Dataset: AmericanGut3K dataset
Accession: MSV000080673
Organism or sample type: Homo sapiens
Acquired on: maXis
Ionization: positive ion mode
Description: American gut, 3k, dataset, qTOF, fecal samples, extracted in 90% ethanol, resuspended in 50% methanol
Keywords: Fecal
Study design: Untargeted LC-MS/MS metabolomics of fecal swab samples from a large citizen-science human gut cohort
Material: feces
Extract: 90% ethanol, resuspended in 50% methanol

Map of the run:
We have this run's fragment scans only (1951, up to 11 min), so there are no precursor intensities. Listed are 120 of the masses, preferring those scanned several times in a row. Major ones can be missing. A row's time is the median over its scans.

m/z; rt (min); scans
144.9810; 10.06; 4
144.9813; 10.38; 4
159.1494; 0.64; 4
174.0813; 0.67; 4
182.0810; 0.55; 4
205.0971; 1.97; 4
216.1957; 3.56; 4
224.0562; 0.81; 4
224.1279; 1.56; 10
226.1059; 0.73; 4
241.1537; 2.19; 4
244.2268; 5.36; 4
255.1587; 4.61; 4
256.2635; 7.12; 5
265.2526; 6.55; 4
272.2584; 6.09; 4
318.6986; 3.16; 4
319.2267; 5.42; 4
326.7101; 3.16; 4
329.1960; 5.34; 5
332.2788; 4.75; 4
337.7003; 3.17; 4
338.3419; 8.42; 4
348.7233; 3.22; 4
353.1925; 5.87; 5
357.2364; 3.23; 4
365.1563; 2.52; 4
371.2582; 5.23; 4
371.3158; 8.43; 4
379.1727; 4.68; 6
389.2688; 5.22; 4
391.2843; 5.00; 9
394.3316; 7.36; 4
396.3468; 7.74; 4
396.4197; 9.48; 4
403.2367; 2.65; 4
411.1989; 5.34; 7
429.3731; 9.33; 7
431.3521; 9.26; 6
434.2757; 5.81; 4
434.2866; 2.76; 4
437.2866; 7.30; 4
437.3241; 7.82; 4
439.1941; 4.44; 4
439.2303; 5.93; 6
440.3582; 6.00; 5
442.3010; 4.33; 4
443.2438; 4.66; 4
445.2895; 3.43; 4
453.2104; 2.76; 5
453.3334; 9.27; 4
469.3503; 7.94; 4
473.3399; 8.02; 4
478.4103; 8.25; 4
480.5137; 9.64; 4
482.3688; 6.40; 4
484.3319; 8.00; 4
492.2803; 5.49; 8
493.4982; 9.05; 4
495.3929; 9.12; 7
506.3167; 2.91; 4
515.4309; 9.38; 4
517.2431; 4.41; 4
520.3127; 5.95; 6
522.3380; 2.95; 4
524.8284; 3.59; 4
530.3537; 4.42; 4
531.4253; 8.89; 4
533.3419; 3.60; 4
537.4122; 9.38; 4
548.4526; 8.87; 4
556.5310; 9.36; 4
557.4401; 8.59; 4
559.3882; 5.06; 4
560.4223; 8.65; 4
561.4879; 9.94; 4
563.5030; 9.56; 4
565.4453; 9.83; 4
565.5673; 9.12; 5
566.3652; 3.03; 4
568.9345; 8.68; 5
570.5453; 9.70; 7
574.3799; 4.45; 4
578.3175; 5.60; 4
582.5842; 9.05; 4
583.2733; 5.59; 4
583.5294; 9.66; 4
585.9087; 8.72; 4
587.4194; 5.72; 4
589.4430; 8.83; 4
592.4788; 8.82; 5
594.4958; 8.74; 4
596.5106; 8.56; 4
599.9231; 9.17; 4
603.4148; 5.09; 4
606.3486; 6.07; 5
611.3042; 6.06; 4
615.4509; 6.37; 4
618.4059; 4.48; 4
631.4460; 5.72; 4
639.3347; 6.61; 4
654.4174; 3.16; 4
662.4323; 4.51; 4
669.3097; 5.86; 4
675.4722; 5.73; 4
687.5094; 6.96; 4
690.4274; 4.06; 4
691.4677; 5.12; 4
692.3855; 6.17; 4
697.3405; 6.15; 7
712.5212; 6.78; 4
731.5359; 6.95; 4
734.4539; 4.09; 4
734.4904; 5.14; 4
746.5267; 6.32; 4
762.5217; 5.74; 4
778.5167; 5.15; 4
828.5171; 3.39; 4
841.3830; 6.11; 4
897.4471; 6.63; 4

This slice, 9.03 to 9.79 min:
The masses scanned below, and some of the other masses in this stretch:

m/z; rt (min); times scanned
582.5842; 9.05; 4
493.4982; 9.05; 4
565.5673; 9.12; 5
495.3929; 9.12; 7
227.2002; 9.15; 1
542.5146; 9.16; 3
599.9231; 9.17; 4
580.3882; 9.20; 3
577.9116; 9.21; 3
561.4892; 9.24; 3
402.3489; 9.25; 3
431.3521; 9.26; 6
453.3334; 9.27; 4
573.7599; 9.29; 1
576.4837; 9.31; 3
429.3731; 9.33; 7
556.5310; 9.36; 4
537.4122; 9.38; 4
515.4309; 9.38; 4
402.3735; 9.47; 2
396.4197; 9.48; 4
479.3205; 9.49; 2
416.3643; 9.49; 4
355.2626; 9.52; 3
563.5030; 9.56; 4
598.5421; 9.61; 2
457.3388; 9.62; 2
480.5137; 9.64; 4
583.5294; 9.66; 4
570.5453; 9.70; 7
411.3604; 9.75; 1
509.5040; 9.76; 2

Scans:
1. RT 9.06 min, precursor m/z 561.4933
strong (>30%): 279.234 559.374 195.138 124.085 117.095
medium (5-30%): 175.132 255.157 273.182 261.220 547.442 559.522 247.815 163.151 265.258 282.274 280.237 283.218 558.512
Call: No annotation.

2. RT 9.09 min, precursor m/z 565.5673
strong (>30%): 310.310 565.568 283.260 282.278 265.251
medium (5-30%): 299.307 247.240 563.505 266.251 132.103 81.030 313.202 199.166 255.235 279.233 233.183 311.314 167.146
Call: Composition C36H73N2O2+; not identified further. This scan alone may not settle the call.

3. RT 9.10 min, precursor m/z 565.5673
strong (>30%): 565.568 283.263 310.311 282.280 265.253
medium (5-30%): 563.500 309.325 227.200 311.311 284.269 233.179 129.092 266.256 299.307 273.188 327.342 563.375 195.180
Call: Tentative composition C36H73N2O2+.
Chance of each structure for C36H72N2O2 [M+H]+:
  0.20 N-[2-(hexadecanoylamino)ethyl]octadecanamide, CCCCCCCCCCCCCCCCCC(=O)NCCNC(=O)CCCCCCCCCCCCCCC
  0.08 N-[4-(hexadecanoylamino)butyl]hexadecanamide, CCCCCCCCCCCCCCCC(=O)NCCCCNC(=O)CCCCCCCCCCCCCCC
  0.72 not listed
Annotated peaks:
  227.200 C14H27O2+
  265.253 C18H33O+
  282.280 C18H36NO+
  283.263 C18H35O2+
  309.325 C20H41N2+
  310.311 C20H40NO+
  565.568 C36H73N2O2+ (precursor)

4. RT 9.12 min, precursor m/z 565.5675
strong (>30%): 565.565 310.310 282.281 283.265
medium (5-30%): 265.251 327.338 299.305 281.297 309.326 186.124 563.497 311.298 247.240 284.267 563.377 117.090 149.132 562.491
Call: Tentative composition C36H73N2O2+. This scan alone may not settle the call.
Chance of each structure for C36H72N2O2 [M+H]+:
  0.27 N-[2-(hexadecanoylamino)ethyl]octadecanamide, CCCCCCCCCCCCCCCCCC(=O)NCCNC(=O)CCCCCCCCCCCCCCC
  0.15 N-[4-(hexadecanoylamino)butyl]hexadecanamide, CCCCCCCCCCCCCCCC(=O)NCCCCNC(=O)CCCCCCCCCCCCCCC
  0.58 not listed
Annotated peaks:
  117.090 C6H13O2+
  149.132 C11H17+
  265.251 C18H33O+
  299.305 C18H39N2O+
  309.326 C20H41N2+
  310.310 C20H40NO+
  327.338 C20H43N2O+
  565.565 C36H73N2O2+ (precursor)

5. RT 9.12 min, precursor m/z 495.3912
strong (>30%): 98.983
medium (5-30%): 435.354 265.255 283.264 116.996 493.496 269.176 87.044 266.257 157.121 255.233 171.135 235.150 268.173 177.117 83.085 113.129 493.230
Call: Fragments with one fitting formula: 87.044 C4H7O2+, 83.085 C6H11+.

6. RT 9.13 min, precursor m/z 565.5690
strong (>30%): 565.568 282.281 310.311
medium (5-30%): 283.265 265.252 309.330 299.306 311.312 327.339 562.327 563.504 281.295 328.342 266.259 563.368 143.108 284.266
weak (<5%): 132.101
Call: Composition C36H73N2O2+; not identified further. This scan alone may not settle the call.

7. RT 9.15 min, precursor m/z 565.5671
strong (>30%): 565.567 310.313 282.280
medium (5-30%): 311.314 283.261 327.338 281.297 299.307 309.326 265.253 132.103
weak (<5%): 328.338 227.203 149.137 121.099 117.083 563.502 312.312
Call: Composition C36H73N2O2+; not identified further. This scan alone may not settle the call.

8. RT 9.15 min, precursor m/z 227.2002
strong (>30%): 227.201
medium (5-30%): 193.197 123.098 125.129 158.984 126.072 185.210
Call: Tentative composition C14H27O2+. This scan alone may not settle the call.

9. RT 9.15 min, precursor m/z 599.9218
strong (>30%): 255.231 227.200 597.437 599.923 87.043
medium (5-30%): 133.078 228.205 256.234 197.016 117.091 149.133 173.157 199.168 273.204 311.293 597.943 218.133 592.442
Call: Fragments with one fitting formula: 149.133 C11H17+, 117.091 C6H13O2+, 87.043 C4H7O2+.

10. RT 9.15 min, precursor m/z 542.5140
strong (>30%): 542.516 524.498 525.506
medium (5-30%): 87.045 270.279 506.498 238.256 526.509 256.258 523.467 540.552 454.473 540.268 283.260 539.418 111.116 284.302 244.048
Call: Composition C33H68NO4+; not identified further. This scan alone may not settle the call.

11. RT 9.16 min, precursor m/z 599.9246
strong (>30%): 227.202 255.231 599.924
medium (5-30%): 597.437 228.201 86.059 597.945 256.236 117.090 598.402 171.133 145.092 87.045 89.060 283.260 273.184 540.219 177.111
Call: Fragments with one fitting formula: 89.060 C4H9O2+, 86.059 C4H8NO+.

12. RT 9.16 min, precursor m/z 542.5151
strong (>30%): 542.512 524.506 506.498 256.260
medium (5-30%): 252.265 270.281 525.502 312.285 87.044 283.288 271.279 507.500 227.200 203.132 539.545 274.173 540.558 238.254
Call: Composition C33H68NO4+; not identified further.

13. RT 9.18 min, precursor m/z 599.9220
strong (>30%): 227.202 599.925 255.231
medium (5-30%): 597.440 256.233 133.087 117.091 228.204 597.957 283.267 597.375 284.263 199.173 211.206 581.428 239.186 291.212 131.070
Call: Fragments with one fitting formula: 131.070 C6H11O3+.

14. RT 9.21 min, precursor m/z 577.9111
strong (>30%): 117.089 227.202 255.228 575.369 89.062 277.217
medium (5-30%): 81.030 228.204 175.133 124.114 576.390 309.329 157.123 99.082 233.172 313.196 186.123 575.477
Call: Fragments with one fitting formula: 157.123 C9H17O2+.

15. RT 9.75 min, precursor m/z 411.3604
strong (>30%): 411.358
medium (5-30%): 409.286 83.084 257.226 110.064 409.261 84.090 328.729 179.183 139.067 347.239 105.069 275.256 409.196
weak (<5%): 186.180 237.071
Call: Tentative composition C29H47O+. This scan alone may not settle the call.

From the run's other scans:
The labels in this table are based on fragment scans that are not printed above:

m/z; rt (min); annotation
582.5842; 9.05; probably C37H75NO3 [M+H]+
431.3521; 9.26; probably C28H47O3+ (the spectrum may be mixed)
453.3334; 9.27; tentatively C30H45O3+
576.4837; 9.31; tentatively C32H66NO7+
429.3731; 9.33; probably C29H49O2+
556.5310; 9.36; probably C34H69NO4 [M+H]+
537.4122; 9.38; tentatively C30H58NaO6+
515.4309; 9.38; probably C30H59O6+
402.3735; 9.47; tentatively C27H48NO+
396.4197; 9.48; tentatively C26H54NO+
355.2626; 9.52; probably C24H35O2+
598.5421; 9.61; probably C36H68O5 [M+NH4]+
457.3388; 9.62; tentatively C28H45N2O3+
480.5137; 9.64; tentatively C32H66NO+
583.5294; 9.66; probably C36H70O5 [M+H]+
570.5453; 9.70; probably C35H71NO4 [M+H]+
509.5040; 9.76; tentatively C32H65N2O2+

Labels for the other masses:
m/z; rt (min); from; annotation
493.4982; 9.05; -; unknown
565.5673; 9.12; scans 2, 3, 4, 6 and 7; probably C36H73N2O2+
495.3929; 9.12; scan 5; unknown
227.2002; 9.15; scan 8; tentatively C14H27O2+
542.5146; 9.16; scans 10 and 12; probably C33H68NO4+
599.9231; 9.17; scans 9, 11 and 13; unknown
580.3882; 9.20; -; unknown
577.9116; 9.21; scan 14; unknown
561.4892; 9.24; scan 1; unknown
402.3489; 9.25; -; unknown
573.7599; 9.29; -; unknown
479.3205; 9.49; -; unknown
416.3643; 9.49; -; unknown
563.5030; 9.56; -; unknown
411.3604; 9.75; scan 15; tentatively C29H47O+